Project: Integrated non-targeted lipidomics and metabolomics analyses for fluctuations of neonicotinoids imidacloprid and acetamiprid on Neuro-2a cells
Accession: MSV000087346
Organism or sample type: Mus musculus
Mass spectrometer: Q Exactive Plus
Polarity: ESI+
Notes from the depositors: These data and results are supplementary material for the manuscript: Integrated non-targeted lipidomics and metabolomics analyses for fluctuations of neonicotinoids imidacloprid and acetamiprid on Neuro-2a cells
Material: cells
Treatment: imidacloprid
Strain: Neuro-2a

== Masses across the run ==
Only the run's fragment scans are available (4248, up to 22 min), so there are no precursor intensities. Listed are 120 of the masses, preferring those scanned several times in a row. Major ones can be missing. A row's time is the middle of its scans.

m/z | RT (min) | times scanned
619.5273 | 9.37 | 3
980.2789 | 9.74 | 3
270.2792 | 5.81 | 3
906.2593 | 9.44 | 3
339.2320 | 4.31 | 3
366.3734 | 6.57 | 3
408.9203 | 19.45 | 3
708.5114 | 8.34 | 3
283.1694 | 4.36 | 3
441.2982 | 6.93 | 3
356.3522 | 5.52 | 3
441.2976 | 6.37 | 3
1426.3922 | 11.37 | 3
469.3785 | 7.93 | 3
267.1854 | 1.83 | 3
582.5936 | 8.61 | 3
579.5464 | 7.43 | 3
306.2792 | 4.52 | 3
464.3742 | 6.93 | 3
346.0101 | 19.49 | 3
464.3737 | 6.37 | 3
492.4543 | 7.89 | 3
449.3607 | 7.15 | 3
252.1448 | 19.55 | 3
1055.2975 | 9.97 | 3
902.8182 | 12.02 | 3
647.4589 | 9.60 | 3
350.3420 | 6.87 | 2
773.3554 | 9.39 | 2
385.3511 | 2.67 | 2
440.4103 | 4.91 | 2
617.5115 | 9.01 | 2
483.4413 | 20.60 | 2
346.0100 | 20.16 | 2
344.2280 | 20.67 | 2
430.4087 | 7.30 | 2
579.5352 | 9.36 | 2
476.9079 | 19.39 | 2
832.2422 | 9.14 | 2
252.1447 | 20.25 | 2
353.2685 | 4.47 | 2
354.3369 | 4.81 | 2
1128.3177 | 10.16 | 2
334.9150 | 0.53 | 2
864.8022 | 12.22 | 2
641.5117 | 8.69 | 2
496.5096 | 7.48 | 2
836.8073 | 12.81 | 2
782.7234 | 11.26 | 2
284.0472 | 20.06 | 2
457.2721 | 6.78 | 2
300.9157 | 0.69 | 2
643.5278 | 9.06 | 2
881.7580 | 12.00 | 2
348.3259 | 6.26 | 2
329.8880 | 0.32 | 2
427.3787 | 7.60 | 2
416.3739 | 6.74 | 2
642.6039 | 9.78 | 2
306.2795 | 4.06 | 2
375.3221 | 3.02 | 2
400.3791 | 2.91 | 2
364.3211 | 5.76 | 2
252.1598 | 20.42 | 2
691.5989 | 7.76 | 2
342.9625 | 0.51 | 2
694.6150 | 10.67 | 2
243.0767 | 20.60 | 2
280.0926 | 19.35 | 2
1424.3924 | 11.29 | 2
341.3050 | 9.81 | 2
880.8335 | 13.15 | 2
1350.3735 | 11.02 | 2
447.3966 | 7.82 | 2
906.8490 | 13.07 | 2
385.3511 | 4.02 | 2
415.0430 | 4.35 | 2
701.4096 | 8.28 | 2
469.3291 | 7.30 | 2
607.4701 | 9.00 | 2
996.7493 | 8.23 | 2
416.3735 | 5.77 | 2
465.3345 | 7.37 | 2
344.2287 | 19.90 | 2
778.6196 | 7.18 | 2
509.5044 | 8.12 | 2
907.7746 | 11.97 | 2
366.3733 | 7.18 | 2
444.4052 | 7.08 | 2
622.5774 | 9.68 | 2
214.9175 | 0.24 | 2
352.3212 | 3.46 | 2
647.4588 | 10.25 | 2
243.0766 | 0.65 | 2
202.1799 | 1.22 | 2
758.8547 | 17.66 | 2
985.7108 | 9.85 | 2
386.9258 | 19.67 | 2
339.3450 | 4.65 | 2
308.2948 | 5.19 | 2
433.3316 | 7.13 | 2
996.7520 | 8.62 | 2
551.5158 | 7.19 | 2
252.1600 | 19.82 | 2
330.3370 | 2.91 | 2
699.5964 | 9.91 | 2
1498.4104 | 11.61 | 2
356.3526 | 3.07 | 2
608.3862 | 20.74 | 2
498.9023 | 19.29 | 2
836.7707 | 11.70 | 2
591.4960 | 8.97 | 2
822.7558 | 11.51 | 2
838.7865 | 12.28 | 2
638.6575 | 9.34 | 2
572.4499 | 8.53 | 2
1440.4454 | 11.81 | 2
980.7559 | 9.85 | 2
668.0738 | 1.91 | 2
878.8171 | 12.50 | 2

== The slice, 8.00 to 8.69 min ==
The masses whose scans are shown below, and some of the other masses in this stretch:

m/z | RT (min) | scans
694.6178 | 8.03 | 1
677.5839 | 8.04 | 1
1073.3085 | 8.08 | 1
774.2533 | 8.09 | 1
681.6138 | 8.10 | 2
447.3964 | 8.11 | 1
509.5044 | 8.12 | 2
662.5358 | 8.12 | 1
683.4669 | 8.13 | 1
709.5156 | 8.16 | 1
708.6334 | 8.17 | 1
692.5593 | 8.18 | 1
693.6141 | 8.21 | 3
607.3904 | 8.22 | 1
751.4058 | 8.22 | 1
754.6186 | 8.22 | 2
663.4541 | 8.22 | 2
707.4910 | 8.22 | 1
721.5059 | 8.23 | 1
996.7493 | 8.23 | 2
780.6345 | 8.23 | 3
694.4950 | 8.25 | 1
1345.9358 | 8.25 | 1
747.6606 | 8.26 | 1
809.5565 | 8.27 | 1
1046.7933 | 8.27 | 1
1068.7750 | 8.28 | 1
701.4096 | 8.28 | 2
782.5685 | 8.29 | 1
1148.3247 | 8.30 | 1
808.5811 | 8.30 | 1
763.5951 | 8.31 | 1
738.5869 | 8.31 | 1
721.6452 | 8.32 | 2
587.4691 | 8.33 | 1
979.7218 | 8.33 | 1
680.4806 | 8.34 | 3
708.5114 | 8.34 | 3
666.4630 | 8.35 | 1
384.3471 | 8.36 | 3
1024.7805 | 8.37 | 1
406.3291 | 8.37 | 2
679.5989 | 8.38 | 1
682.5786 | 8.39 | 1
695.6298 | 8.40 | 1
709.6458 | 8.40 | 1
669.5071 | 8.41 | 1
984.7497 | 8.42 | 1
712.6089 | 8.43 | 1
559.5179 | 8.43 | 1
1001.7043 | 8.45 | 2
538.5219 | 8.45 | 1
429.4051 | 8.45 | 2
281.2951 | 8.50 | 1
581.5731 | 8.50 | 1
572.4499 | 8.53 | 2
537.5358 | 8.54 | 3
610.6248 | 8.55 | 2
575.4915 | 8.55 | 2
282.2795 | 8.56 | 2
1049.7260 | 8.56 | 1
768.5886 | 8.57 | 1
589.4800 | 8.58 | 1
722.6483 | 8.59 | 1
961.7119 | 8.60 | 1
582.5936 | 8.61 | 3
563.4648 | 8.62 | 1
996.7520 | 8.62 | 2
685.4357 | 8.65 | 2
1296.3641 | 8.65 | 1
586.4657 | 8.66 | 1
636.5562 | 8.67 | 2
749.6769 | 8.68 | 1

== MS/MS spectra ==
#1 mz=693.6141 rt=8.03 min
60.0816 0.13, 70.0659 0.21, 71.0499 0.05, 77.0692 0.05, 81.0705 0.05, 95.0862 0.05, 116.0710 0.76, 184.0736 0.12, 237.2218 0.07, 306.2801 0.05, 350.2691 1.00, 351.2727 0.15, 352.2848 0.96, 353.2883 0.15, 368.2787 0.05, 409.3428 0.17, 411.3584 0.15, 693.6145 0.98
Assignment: Ranked ion formulas (unconfirmed): C42H81N2O5+ 0.77. If C42H81N2O5+: fragments: 411.3584 C24H47N2O3+, 409.3428 C24H45N2O3+, 352.2848 C21H38NO3+, 350.2691 C21H36NO3+, 306.2801 C20H36NO+, 237.2218 C16H29O+, 116.0710 C5H10NO2+, 95.0862 C7H11+, 81.0705 C6H9+, 71.0499 C4H7O+, 70.0659 C4H8N+, 60.0816 C3H10N+.

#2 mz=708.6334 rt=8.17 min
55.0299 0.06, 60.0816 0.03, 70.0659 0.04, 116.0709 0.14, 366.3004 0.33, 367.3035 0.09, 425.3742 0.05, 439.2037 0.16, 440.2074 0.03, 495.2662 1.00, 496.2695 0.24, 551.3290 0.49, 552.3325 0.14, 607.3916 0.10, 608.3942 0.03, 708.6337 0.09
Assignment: Small ions: 116.0709 C5H10NO2+, 55.0299 C2H3N2+.

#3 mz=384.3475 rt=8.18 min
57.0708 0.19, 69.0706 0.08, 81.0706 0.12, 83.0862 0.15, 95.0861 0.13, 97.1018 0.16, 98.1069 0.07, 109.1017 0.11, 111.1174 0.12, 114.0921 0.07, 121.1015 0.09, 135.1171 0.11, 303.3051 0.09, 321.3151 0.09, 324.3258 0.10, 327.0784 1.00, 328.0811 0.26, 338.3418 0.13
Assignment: C23H46NO3+; most likely C23H45NO3 as [M+H]+. No structure assigned. This scan alone may not settle the call.
Annotated peaks: m/z 338.3418 C22H44NO+ (loss of CH2O2) | m/z 324.3258 C21H42NO+ (loss of C2H4O2) | m/z 321.3151 C22H41O+ (loss of CH5NO2) | m/z 303.3051 C22H39+ | m/z 135.1171 C10H15+ | m/z 121.1015 C9H13+ | m/z 114.0921 C6H12NO+ | m/z 111.1174 C8H15+ | m/z 109.1017 C8H13+ | m/z 97.1018 C7H13+ | m/z 95.0861 C7H11+ | m/z 83.0862 C6H11+ | m/z 81.0706 C6H9+ | m/z 69.0706 C5H9+ | m/z 57.0708 C4H9+

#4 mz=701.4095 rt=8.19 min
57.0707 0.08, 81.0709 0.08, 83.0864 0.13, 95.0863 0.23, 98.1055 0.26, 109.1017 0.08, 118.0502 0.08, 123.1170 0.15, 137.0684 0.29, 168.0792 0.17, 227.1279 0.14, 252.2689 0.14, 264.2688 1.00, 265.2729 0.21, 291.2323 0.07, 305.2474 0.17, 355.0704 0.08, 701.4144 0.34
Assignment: Tentative composition C42H63KO4P+. This ion alone may not settle the call. Much of the strong signal is not assigned to this ion.

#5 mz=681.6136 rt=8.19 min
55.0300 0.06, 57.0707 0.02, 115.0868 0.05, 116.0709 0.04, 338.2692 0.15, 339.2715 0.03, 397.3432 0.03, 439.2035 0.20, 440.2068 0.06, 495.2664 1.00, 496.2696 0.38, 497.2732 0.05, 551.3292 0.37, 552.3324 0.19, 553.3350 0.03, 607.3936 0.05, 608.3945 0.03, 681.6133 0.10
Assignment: The ion is C41H81N2O5+. This scan alone may not settle the call. Much of the strong signal is not assigned to this ion.

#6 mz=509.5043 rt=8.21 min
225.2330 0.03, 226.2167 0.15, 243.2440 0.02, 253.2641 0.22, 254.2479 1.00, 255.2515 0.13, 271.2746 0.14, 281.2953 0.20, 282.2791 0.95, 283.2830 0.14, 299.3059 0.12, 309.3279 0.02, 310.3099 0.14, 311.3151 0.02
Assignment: Likely N-[2-(tetradecanoylamino)ethyl]hexadecanamide, CCCCCCCCCCCCCCCC(=O)NCCNC(=O)CCCCCCCCCCCCC or a close isomer (C32H64N2O2, [M+H]+).
Annotated peaks: m/z 299.3059 C18H39N2O+ | m/z 282.2791 C18H36NO+ | m/z 281.2953 C18H37N2+ | m/z 271.2746 C16H35N2O+ | m/z 254.2479 C16H32NO+ | m/z 253.2641 C16H33N2+ | m/z 226.2167 C14H28NO+

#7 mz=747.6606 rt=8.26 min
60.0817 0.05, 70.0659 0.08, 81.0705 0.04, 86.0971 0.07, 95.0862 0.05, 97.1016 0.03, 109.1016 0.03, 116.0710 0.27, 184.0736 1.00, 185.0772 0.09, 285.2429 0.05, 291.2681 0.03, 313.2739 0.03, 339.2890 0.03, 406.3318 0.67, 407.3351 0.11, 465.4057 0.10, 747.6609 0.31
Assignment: Small ions: 116.0710 C5H10NO2+, 86.0971 C5H12N+, 70.0659 C4H8N+, 60.0817 C3H10N+.

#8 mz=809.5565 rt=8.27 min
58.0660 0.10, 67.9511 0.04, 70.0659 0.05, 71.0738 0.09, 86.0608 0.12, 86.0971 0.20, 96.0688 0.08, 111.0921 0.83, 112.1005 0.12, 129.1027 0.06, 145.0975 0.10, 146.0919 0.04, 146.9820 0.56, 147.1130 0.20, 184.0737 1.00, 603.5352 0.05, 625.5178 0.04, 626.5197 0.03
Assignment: Small ions: 147.1130 C6H15N2O2+, 145.0975 C6H13N2O2+, 129.1027 C6H13N2O+, 111.0921 C6H11N2+, 86.0971 C5H12N+, 86.0608 C4H8NO+, 70.0659 C4H8N+, 58.0660 C3H8N+.

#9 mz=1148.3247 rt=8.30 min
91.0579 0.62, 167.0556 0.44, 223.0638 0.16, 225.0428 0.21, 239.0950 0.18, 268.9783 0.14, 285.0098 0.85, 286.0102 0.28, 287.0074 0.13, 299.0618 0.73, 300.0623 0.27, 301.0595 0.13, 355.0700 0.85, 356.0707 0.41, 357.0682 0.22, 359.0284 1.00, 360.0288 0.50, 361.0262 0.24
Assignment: Reads as siloxane background ion.

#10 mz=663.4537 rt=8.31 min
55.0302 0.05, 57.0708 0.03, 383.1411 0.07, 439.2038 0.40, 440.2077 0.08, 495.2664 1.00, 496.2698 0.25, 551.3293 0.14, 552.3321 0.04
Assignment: Likely Tris(2,4-di-tert-butylphenyl)phosphate, CC(C)(C)c1ccc(OP(=O)(Oc2ccc(C(C)(C)C)cc2C(C)(C)C)Oc2ccc(C(C)(C)C)cc2C(C)(C)C)c(C(C)(C)C)c1 (C42H63O4P, [M+H]+). Likely class: Organic phosphoric acids and derivatives.
Annotated peaks: m/z 551.3293 C34H48O4P+ | m/z 495.2664 C30H40O4P+ | m/z 439.2038 C26H32O4P+ | m/z 383.1411 C22H24O4P+
Possible structures for C42H63O4P [M+H]+ (probability): Tris(2,4-di-tert-butylphenyl)phosphate, CC(C)(C)c1ccc(OP(=O)(Oc2ccc(C(C)(C)C)cc2C(C)(C)C)Oc2ccc(C(C)(C)C)cc2C(C)(C)C)c(C(C)(C)C)c1 82% | other 18%

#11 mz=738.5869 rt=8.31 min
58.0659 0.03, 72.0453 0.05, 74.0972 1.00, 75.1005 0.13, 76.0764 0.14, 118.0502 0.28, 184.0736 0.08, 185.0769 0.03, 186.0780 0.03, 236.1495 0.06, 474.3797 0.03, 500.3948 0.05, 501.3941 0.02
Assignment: Ranked ion formulas (unconfirmed): C43H80NO8+ 0.86. If right, neutral C43H79NO8, [M+H]+. If C43H80NO8+: peaks explained: 500.3948 C28H54NO6+, 236.1495 C10H22NO5+, 118.0502 C4H8NO3+, 76.0764 C3H10NO+, 74.0972 C4H12N+, 72.0453 C3H6NO+.

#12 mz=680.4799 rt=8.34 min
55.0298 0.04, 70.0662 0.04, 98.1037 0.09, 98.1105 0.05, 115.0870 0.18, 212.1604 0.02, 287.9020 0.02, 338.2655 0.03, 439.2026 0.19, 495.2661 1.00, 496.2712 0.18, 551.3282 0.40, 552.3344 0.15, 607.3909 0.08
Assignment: Tentative composition C42H67NO4P+. This ion alone may not settle the call.
Annotated peaks: m/z 607.3909 C38H56O4P+ (loss of C4H11N) | m/z 551.3282 C34H48O4P+ | m/z 495.2661 C30H40O4P+

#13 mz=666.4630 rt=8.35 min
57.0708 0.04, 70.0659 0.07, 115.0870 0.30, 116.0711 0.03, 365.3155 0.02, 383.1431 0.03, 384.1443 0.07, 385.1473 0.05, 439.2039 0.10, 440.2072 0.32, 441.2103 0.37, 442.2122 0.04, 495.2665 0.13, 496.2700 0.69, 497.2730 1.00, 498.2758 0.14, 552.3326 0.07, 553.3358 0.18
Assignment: Small ions: 115.0870 C5H11N2O+, 70.0659 C4H8N+.

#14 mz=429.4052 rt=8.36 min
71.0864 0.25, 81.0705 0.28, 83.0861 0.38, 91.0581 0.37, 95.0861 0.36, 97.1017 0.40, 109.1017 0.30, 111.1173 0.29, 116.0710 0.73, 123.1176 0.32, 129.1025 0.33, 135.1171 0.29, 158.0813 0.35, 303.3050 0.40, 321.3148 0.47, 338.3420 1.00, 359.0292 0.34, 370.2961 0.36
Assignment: Tentative composition C25H53N2O3+. This scan alone may not settle the call.
Annotated peaks: m/z 338.3420 C22H44NO+ (loss of C3H9NO2) | m/z 321.3148 C22H41O+ | m/z 303.3050 C22H39+ | m/z 158.0813 C7H12NO3+ | m/z 135.1171 C10H15+ | m/z 129.1025 C6H13N2O+ | m/z 116.0710 C5H10NO2+ | m/z 111.1173 C8H15+ | m/z 109.1017 C8H13+ | m/z 97.1017 C7H13+ | m/z 95.0861 C7H11+ | m/z 83.0861 C6H11+ | m/z 81.0705 C6H9+ | m/z 71.0864 C5H11+

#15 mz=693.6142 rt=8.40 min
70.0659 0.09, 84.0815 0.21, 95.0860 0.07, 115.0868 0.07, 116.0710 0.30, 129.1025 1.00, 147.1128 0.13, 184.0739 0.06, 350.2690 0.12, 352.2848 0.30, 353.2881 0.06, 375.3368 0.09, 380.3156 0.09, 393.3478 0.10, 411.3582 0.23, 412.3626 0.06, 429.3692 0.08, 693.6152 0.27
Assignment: C42H81N2O5+; most likely C42H80N2O5 as [M+H]+. No structure assigned. Likely class: Carboxylic acids and derivatives.
Annotated peaks: m/z 693.6152 C42H81N2O5+ precursor | m/z 429.3692 C24H49N2O4+ | m/z 411.3582 C24H47N2O3+ | m/z 393.3478 C24H45N2O2+ | m/z 380.3156 C23H42NO3+ | m/z 375.3368 C24H43N2O+ | m/z 352.2848 C21H38NO3+ | m/z 350.2690 C21H36NO3+ | m/z 147.1128 C6H15N2O2+ | m/z 129.1025 C6H13N2O+ | m/z 116.0710 C5H10NO2+ | m/z 115.0868 C5H11N2O+ | m/z 95.0860 C7H11+ | m/z 84.0815 C5H10N+ | m/z 70.0659 C4H8N+
Possible structures for C42H80N2O5 [M+H]+ (probability): CCCCCCCCC=CCCCCCCCC(=O)OC(CCCCCCCCCC)CCCCCCCC(=O)NC(CCCN)C(=O)O 14% | CCCCCCCCC=CCCCCCCCC(=O)OC(CCCCCCCCCCCCCCCC)CC(=O)NC(CCCN)C(=O)O (in silico) 7% | CCCCCCCCCCCCCCCC(CC(=O)NC(CCCN)C(=O)O)OC(=O)CCCCCCCCCC1CC1CCCCCC 5% | other 74%

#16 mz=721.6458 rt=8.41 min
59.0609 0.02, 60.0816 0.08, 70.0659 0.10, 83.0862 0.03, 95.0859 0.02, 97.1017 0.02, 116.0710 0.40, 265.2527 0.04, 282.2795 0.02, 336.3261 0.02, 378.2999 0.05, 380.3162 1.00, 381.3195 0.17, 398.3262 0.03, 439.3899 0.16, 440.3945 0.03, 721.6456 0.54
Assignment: Small ions: 116.0710 C5H10NO2+, 70.0659 C4H8N+, 60.0816 C3H10N+. Ranked ion formulas (unconfirmed): C44H85N2O5+ 0.34.

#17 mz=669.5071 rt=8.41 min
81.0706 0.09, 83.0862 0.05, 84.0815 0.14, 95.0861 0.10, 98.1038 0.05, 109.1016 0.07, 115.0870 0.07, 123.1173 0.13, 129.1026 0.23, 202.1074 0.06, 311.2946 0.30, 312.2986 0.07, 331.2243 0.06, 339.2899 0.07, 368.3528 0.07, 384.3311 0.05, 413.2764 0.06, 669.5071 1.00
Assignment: Small ions: 115.0870 C5H11N2O+, 109.1016 C8H13+, 95.0861 C7H11+, 84.0815 C5H10N+, 83.0862 C6H11+, 81.0706 C6H9+. Ranked ion formulas (unconfirmed): C37H69N2O8+ 0.09.

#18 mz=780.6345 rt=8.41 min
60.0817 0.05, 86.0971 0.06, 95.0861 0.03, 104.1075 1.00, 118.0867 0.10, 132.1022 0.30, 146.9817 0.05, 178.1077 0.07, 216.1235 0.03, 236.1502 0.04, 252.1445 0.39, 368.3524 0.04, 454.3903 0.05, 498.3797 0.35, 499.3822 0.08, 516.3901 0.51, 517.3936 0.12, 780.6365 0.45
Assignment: Tentative composition C46H86NO8+.
Annotated peaks: m/z 780.6365 C46H86NO8+ precursor | m/z 516.3901 C28H54NO7+ | m/z 498.3797 C28H52NO6+ | m/z 454.3903 C27H52NO4+ | m/z 252.1445 C10H22NO6+ | m/z 236.1502 C10H22NO5+ | m/z 178.1077 C7H16NO4+ | m/z 132.1022 C6H14NO2+ | m/z 118.0867 C5H12NO2+ | m/z 104.1075 C5H14NO+ | m/z 86.0971 C5H12N+ | m/z 60.0817 C3H10N+

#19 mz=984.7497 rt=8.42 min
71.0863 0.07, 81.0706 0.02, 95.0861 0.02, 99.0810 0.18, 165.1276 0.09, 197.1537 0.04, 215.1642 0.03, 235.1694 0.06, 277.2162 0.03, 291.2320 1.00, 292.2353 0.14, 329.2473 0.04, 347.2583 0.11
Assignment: Small ions: 99.0810 C6H11O+, 71.0863 C5H11+.

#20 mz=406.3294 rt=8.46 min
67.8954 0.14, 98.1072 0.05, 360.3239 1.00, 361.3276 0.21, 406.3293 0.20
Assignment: Tentative composition C23H45NNaO3+. This scan alone may not settle the call.
Annotated peaks: m/z 406.3293 C23H45NNaO3+ precursor | m/z 360.3239 C22H43NNaO+ (loss of CH2O2)
Possible structures for C23H45NO3 [M+Na]+ (probability): Serinolamide A, CCCCCCCCCCCCCC=CCCC(=O)N(C)C(CO)COC 19% | other 81%

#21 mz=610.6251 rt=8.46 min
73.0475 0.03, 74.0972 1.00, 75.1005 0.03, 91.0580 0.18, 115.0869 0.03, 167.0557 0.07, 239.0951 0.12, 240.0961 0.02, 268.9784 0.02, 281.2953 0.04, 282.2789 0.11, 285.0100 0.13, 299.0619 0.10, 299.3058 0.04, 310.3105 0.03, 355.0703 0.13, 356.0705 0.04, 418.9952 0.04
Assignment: Small ions: 74.0972 C4H12N+. Ranked ion formulas (unconfirmed): C38H80N3O2+ 0.24.

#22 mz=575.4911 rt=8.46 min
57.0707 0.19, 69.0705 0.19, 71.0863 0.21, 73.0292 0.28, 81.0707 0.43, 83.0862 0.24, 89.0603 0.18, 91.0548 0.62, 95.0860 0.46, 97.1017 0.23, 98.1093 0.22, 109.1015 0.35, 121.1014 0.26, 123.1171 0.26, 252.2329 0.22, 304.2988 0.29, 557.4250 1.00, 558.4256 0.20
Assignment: The ion is C34H68KN2O2+. Likely class: Fatty Acyls. This ion alone may not settle the call.
Annotated peaks: m/z 252.2329 C16H30NO+ | m/z 121.1014 C9H13+ | m/z 109.1015 C8H13+ | m/z 97.1017 C7H13+ | m/z 95.0860 C7H11+ | m/z 91.0548 C7H7+ | m/z 83.0862 C6H11+ | m/z 81.0707 C6H9+ | m/z 73.0292 C3H5O2+ | m/z 71.0863 C5H11+ | m/z 69.0705 C5H9+ | m/z 57.0707 C4H9+

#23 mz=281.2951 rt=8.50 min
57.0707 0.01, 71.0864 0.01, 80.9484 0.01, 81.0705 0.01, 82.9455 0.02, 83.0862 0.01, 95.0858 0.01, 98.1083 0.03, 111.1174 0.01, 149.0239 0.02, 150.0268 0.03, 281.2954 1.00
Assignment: Small ions: 111.1174 C8H15+, 95.0858 C7H11+, 83.0862 C6H11+, 81.0705 C6H9+, 71.0864 C5H11+, 57.0707 C4H9+.

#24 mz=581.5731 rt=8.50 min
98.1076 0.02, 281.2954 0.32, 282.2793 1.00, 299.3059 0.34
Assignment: Ranked ion formulas (unconfirmed): C35H73N4O2+ 0.34.

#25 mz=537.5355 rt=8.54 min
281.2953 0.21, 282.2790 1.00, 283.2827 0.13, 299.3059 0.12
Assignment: Tentatively N-[2-(hexadecanoylamino)ethyl]hexadecanamide, CCCCCCCCCCCCCCCC(=O)NCCNC(=O)CCCCCCCCCCCCCCC or a related isomer (C34H68N2O2, [M+H]+). Likely class: Fatty Acyls.
Annotated peaks: m/z 299.3059 C18H39N2O+ | m/z 282.2790 C18H36NO+ | m/z 281.2953 C18H37N2+

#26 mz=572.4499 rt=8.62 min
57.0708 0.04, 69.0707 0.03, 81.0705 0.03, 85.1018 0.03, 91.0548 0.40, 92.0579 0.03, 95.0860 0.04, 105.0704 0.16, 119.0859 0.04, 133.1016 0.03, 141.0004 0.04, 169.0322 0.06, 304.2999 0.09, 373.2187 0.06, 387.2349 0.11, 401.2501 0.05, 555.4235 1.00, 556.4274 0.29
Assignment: Tentatively 1-dodecyl-4-(4-dodecylphenyl)sulfonylbenzene, CCCCCCCCCCCCc1ccc(S(=O)(=O)c2ccc(CCCCCCCCCCCC)cc2)cc1 or a related isomer (C36H58O2S, [M+NH4]+). Likely class: Benzene and substituted derivatives.
Annotated peaks: m/z 555.4235 C36H59O2S+ (loss of NH3) | m/z 387.2349 C24H35O2S+ | m/z 304.2999 C21H38N+ | m/z 169.0322 C8H9O2S+ | m/z 119.0859 C9H11+ | m/z 105.0704 C8H9+ | m/z 91.0548 C7H7+
Possible structures for C36H58O2S [M+NH4]+ (probability): 1-dodecyl-4-(4-dodecylphenyl)sulfonylbenzene, CCCCCCCCCCCCc1ccc(S(=O)(=O)c2ccc(CCCCCCCCCCCC)cc2)cc1 32% | 1-dodecyl-3-(3-dodecylphenyl)sulfonylbenzene, CCCCCCCCCCCCc1cccc(S(=O)(=O)c2cccc(CCCCCCCCCCCC)c2)c1 18% | other 50%

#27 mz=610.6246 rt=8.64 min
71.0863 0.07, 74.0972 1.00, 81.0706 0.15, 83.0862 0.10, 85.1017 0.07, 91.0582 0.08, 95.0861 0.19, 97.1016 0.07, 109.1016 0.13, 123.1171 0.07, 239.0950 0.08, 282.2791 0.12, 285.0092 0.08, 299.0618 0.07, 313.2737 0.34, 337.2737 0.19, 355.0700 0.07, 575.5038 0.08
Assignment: Small ions: 109.1016 C8H13+, 97.1016 C7H13+, 95.0861 C7H11+, 85.1017 C6H13+, 83.0862 C6H11+, 81.0706 C6H9+, 74.0972 C4H12N+, 71.0863 C5H11+. Ranked ion formulas (unconfirmed): C38H80N3O2+ 0.31.

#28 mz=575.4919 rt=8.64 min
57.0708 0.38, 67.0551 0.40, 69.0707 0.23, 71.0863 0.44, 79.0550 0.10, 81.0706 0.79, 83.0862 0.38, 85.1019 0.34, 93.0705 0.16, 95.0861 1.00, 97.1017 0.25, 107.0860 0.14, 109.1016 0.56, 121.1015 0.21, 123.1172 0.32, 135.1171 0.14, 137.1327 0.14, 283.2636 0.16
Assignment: Tentative composition C34H68KN2O2+. This ion alone may not settle the call.
Annotated peaks: m/z 283.2636 C18H35O2+ | m/z 137.1327 C10H17+ | m/z 135.1171 C10H15+ | m/z 121.1015 C9H13+ | m/z 109.1016 C8H13+ | m/z 107.0860 C8H11+ | m/z 97.1017 C7H13+ | m/z 95.0861 C7H11+ | m/z 93.0705 C7H9+ | m/z 85.1019 C6H13+ | m/z 83.0862 C6H11+ | m/z 81.0706 C6H9+ | m/z 79.0550 C6H7+ | m/z 71.0863 C5H11+ | m/z 69.0707 C5H9+ | m/z 67.0551 C5H7+ | m/z 57.0708 C4H9+

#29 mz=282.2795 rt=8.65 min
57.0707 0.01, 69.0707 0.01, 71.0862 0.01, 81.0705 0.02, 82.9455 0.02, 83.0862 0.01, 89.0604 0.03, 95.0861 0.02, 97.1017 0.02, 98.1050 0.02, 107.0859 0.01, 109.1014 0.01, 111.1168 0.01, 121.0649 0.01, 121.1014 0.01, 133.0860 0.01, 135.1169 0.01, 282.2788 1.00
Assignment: The ion is C18H36NO+. May be an in-source fragment.
Annotated peaks: m/z 282.2788 C18H36NO+ precursor | m/z 135.1169 C10H15+ | m/z 121.1014 C9H13+ | m/z 111.1168 C8H15+ | m/z 109.1014 C8H13+ | m/z 107.0859 C8H11+ | m/z 97.1017 C7H13+ | m/z 95.0861 C7H11+ | m/z 83.0862 C6H11+ | m/z 81.0705 C6H9+ | m/z 71.0862 C5H11+ | m/z 69.0707 C5H9+ | m/z 57.0707 C4H9+

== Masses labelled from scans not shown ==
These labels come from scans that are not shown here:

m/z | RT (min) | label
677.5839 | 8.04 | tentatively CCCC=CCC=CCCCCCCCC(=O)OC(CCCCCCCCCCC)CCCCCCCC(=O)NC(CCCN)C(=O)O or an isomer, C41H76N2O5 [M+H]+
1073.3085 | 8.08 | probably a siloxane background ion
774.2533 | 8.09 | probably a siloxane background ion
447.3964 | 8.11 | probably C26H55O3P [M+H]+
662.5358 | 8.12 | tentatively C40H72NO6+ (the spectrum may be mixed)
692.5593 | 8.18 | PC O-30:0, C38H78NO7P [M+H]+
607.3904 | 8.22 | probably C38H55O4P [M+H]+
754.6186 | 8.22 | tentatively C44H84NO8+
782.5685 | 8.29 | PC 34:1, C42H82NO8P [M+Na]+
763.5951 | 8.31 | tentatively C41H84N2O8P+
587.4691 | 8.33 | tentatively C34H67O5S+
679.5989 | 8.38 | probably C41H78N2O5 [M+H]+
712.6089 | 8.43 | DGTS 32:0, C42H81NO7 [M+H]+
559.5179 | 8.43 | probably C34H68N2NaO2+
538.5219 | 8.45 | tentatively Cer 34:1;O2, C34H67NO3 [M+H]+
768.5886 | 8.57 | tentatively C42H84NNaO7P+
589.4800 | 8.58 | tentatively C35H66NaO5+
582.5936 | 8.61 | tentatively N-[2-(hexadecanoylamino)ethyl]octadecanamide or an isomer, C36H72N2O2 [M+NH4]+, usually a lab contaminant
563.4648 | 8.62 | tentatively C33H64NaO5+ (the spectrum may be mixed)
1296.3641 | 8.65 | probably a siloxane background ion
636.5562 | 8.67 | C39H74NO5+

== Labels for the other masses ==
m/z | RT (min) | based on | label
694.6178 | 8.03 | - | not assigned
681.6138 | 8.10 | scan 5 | probably C41H81N2O5+ (the spectrum may be mixed)
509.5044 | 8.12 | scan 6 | likely N-[2-(tetradecanoylamino)ethyl]hexadecanamide or an isomer, C32H64N2O2 [M+H]+, usually a lab contaminant
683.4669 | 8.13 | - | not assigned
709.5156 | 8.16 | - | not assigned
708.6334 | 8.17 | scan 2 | not assigned
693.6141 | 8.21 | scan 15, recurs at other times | probably C42H80N2O5 [M+H]+ (perhaps background, or a peak's tail)
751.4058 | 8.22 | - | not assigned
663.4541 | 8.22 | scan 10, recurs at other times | likely Tris(2,4-di-tert-butylphenyl)phosphate, C42H63O4P [M+H]+, usually a lab contaminant (perhaps background, or a peak's tail)
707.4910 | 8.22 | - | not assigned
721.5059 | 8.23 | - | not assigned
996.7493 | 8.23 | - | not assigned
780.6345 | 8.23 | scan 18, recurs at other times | tentatively C46H86NO8+ (perhaps background, or a peak's tail)
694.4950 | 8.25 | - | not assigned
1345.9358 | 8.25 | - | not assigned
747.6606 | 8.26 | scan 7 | not assigned
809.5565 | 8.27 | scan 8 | not assigned
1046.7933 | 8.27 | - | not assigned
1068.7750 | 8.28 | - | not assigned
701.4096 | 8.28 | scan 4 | tentatively C42H63KO4P+ (the spectrum may be mixed)
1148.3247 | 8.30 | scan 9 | probably a siloxane background ion
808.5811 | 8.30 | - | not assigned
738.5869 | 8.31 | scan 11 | not assigned
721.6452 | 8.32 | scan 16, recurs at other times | not assigned (perhaps background, or a peak's tail)
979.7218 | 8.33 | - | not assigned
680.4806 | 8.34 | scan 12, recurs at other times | tentatively C42H67NO4P+ (perhaps background, or a peak's tail)
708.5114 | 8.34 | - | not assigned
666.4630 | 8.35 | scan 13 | not assigned
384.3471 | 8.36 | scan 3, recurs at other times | probably C23H45NO3 [M+H]+ (perhaps background, or a peak's tail)
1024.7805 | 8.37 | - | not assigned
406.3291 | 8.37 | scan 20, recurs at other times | tentatively C23H45NNaO3+ (perhaps background, or a peak's tail)
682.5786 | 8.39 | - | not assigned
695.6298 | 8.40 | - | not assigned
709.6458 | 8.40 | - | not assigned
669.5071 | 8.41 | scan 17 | not assigned
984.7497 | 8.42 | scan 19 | not assigned
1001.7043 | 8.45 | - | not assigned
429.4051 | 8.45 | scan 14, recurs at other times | tentatively C25H53N2O3+ (perhaps background, or a peak's tail)
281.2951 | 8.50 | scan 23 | not assigned
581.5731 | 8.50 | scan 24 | not assigned
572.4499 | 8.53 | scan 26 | tentatively 1-dodecyl-4-(4-dodecylphenyl)sulfonylbenzene or an isomer, C36H58O2S [M+NH4]+
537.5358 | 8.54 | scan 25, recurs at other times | tentatively N-[2-(hexadecanoylamino)ethyl]hexadecanamide or an isomer, C34H68N2O2 [M+H]+, usually a lab contaminant (perhaps background, or a peak's tail)
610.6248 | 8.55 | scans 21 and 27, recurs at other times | not assigned (perhaps background, or a peak's tail)
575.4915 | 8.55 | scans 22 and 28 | probably C34H68KN2O2+
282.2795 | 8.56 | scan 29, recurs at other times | C18H36NO+ (perhaps background, or a peak's tail)
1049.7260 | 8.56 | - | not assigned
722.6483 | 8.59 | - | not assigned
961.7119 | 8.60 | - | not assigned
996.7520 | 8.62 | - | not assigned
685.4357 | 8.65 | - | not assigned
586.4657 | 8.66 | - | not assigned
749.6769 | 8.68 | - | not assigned